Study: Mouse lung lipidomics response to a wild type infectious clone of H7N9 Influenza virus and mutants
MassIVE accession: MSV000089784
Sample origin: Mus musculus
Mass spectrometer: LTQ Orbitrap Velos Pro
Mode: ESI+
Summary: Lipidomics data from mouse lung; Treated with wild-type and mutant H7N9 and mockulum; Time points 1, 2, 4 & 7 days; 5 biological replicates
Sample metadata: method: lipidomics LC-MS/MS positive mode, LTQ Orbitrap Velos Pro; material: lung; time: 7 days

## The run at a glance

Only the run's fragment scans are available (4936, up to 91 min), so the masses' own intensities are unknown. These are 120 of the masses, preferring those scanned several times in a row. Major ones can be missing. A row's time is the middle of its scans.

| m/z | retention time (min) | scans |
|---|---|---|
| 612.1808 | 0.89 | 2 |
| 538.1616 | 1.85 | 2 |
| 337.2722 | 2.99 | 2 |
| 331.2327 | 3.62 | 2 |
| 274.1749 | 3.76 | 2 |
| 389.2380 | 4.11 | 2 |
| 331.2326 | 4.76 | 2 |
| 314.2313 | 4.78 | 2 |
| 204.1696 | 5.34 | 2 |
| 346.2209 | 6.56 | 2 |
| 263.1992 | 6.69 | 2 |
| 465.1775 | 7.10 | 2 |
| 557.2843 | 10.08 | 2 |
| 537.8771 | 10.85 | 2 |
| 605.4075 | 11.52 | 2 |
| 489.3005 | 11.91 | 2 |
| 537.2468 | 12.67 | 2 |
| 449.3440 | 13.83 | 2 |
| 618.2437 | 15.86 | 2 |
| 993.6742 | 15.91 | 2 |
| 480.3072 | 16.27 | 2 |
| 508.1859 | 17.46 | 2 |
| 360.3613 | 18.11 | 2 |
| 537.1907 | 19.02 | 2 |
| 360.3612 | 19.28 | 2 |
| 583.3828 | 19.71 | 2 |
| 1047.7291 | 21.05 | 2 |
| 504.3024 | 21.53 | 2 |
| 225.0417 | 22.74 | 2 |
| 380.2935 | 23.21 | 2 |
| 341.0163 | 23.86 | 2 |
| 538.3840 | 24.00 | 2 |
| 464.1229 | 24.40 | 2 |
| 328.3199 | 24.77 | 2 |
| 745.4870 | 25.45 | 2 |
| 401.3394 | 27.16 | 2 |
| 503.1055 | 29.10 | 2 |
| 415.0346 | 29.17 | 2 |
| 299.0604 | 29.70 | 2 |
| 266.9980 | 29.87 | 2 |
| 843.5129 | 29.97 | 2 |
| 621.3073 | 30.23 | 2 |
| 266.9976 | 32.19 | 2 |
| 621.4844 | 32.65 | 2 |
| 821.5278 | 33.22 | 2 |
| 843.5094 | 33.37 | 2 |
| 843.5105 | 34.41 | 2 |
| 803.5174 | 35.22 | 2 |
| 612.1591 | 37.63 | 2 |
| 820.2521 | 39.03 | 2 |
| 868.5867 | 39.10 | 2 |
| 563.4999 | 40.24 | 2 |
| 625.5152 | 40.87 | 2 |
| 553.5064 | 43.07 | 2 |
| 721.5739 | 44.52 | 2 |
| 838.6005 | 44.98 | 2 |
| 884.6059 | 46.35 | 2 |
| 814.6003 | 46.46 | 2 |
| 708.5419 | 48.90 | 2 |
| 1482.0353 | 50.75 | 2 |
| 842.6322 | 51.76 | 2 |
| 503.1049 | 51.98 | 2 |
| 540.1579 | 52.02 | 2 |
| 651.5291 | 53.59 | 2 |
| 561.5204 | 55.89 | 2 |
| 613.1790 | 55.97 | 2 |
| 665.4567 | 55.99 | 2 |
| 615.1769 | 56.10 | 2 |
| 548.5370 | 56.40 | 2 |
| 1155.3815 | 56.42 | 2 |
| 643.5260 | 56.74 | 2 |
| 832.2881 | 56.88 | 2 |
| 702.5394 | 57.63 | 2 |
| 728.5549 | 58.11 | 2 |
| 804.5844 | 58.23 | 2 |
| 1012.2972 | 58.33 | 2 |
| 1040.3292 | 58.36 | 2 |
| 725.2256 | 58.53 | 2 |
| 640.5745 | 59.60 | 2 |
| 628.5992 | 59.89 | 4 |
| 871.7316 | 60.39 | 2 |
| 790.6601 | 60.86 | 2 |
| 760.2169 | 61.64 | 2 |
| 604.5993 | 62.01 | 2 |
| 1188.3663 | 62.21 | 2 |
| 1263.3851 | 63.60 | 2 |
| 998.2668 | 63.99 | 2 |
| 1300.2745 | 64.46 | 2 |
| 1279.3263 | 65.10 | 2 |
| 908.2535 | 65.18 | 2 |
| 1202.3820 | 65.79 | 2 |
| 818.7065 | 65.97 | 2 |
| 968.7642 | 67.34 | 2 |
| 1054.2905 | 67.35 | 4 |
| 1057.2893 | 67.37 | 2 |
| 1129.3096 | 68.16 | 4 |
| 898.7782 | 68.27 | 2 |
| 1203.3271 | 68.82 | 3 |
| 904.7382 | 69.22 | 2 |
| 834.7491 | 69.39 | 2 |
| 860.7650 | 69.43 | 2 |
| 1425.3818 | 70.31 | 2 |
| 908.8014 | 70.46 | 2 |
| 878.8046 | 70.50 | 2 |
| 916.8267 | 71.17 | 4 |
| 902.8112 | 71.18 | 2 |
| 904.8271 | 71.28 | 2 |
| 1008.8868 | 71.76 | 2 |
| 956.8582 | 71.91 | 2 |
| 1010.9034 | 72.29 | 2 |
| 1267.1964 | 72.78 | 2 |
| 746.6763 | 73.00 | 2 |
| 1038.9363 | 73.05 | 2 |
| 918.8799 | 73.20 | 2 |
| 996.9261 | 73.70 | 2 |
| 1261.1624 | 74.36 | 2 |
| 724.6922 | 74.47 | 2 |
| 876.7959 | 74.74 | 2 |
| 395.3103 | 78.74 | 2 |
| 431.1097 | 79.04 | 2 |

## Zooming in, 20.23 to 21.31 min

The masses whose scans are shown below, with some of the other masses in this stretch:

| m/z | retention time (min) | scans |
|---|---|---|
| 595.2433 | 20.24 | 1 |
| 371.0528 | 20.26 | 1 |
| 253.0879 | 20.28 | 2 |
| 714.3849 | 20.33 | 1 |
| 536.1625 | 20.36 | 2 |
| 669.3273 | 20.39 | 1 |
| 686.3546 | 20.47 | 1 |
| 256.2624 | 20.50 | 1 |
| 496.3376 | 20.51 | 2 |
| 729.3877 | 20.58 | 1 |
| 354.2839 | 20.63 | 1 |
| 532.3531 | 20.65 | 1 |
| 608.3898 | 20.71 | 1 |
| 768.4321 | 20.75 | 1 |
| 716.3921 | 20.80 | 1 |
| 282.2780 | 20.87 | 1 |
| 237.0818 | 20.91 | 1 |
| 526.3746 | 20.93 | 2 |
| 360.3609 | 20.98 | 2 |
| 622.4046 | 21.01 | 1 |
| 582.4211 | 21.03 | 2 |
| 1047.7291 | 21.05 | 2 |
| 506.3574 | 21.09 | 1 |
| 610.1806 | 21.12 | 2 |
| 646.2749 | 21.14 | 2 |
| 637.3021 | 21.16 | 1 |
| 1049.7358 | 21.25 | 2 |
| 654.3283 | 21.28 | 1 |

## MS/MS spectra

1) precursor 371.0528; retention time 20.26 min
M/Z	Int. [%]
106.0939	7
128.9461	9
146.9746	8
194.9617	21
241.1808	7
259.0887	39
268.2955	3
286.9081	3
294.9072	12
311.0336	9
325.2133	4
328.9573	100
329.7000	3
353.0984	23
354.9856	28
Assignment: Likely metal adduct ion. This scan alone may not settle the call. Estimated probability 0.76.

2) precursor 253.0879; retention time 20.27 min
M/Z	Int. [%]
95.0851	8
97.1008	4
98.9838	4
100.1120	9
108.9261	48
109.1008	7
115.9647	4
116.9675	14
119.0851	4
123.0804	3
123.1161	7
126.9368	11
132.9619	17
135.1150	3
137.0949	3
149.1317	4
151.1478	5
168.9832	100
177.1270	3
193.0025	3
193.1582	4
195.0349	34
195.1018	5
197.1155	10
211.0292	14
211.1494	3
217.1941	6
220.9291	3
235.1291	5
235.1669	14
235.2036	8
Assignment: Low-mass fragments fit 123.1161 C9H15+, 109.1008 C8H13+, 95.0851 C7H11+.

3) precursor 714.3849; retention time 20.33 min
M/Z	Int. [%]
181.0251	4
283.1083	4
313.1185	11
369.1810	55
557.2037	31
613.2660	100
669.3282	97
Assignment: Mass differences fit C2H7N to 669.3282. Tentative formulas, best first: C30H61NNaO16+, score 0.15.

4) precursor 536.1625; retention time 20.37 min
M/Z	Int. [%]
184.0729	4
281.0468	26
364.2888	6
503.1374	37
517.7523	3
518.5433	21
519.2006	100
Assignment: Likely siloxane background ion. This scan alone may not settle the call. Estimated probability 0.93.

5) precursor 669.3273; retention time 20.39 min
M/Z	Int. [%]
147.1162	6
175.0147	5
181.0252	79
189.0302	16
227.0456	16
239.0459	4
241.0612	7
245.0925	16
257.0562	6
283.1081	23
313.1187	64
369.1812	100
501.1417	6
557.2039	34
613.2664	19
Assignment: Mass differences fit C4H8 to 613.2664. Low-mass fragments fit 147.1162 C11H15+. Tentative formulas, best first: C41H46N2NaO5+, score 0.18.

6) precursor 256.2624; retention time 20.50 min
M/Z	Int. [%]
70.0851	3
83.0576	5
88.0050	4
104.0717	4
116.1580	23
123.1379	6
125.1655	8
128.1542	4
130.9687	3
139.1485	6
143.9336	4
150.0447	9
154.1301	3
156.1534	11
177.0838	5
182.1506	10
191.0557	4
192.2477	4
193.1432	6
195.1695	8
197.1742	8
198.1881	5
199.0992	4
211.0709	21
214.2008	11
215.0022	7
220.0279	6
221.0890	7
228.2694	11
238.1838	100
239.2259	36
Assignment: Tentative composition C16H34NO+. Some main peaks are unassigned, so the spectrum may be mixed.

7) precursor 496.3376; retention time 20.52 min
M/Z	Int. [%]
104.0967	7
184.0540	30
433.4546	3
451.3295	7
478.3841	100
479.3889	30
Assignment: Ion formula C24H51NO7P+; adduct and structure open. This scan alone may not settle the call. Some main peaks are unassigned, so the spectrum may be mixed.

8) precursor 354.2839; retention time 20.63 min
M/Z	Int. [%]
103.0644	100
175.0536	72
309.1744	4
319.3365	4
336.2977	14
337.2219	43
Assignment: Likely siloxane background ion. This scan alone may not settle the call. Estimated probability 0.93.

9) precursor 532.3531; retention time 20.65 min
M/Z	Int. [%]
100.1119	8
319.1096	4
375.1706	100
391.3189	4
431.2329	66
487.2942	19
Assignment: Tentative formulas, best first: C31H51NO4P+, score 0.70. If right, neutral C31H50NO4P, [M+H]+. Under C31H51NO4P+: assigned product ions: 487.2942 C29H44O4P+, 431.2329 C25H36O4P+, 375.1706 C21H28O4P+, 100.1119 C6H14N+.

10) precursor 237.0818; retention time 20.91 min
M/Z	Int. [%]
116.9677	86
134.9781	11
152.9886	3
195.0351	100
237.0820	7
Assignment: Likely inorganic or metal-containing ion. Estimated probability 0.93.

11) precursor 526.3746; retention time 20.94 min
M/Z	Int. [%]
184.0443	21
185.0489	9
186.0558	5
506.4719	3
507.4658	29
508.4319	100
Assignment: Ion formula C26H55NO7P+; adduct and structure open. What was isolated is the M+2 isotope of that ion.

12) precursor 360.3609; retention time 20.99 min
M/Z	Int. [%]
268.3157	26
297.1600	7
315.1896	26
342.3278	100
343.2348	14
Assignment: Cetalkonium, CCCCCCCCCCCCCCCC[N+](C)(C)Cc1ccccc1 or a close isomer (C25H46N, [M]+). Estimated probability 0.90. Likely class: Benzene and substituted derivatives. This scan alone may not settle the call.
Fragment ions: 342.3278 = C25H42+•

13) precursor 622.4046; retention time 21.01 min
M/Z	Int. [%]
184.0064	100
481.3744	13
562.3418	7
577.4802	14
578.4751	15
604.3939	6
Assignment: Tentative formulas, best first: C31H61NO9P+, score 0.71. If right, neutral C31H60NO9P, [M+H]+.

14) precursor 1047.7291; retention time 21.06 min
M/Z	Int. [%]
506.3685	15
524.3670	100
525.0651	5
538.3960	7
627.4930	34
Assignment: Ion formula C52H109N2O14P2+; adduct and structure open. This scan alone may not settle the call. Some main peaks are unassigned, so the spectrum may be mixed.

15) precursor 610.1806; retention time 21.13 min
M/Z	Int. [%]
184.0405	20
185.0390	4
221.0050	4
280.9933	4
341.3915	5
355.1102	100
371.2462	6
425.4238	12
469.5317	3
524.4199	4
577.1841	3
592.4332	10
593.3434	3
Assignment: Likely siloxane background ion. This scan alone may not settle the call. Estimated probability 0.93.

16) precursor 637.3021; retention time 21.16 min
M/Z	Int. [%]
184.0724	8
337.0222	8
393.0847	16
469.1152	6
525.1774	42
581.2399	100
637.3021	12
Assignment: Tentatively CC(C)(C)c1ccc(OP2(=O)OCC3(CO2)COP(=O)(Oc2ccc(C(C)(C)C)cc2C(C)(C)C)OC3)c(C(C)(C)C)c1 (C33H50O8P2, [M+H]+). This scan alone may not settle the call. Estimated probability 0.59.
Fragment ions: 637.3021 = precursor | 581.2399 = C29H43O8P2+ | 525.1774 = C25H35O8P2+ | 469.1152 = C21H27O8P2+ | 393.0847 = C15H23O8P2+ | 337.0222 = C11H15O8P2+
Ranked candidates for C33H50O8P2 [M+H]+: 59% CC(C)(C)c1ccc(OP2(=O)OCC3(CO2)COP(=O)(Oc2ccc(C(C)(C)C)cc2C(C)(C)C)OC3)c(C(C)(C)C)c1 | 41% other

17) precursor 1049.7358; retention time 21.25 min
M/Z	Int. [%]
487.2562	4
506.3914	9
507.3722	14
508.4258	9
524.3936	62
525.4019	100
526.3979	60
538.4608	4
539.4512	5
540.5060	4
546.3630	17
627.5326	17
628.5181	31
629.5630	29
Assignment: Ion formula C52H109N2O14P2+; adduct and structure open. What was isolated is the M+2 isotope of that ion.

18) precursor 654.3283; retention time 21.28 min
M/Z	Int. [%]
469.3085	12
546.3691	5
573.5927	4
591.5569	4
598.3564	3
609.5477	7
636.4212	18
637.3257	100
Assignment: Tentative composition C33H54NO8P2+. This ion alone may not settle the call. Estimated probability 0.53.
Fragment ions: 637.3257 = C33H53NO7P2+• | 546.3691 = C32H53NO4P+

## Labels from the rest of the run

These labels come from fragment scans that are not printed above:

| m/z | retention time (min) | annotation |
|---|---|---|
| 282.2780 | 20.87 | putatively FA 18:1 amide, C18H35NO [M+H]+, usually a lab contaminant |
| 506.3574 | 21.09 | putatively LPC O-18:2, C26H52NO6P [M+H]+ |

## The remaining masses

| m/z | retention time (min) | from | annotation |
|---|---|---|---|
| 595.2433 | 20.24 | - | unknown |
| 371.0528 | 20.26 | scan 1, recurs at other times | probably a metal adduct ion (perhaps background, or a peak's tail) |
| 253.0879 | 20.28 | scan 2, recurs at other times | unknown (perhaps background, or a peak's tail) |
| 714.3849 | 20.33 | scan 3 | unknown |
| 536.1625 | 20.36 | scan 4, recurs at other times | probably a siloxane background ion (perhaps background, or a peak's tail) |
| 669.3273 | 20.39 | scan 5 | unknown |
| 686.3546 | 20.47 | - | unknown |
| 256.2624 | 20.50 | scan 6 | tentatively C16H34NO+ (the spectrum may be mixed) |
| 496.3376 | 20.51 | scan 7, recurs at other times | probably C24H51NO7P+ (the spectrum may be mixed) (perhaps background, or a peak's tail) |
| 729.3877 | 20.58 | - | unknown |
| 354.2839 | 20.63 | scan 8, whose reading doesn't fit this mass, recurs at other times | unknown (perhaps background, or a peak's tail) |
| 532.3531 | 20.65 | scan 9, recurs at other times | unknown (perhaps background, or a peak's tail) |
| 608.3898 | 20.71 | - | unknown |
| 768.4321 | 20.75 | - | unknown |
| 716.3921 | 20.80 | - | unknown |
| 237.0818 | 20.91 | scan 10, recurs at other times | probably an inorganic or metal-containing ion (perhaps background, or a peak's tail) |
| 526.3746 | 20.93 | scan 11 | perhaps an isotope peak of C26H55NO7P+ |
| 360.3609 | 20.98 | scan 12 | likely Cetalkonium or an isomer, C25H46N [M]+, usually a lab contaminant |
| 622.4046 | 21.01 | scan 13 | unknown |
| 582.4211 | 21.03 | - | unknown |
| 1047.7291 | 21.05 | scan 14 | probably C52H109N2O14P2+ (the spectrum may be mixed) |
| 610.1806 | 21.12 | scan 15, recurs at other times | probably a siloxane background ion (perhaps background, or a peak's tail) |
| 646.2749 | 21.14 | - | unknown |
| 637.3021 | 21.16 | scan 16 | tentatively CC(C)(C)c1ccc(OP2(=O)OCC3(CO2)COP(=O)(Oc2ccc(C(C)(C)C)cc2C(C)(C)C)OC3)c(C(C)(C)C)c1, C33H50O8P2 [M+H]+, usually a lab contaminant |
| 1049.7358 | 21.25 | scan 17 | perhaps an isotope peak of C52H109N2O14P2+ |
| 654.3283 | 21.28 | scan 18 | tentatively C33H54NO8P2+ |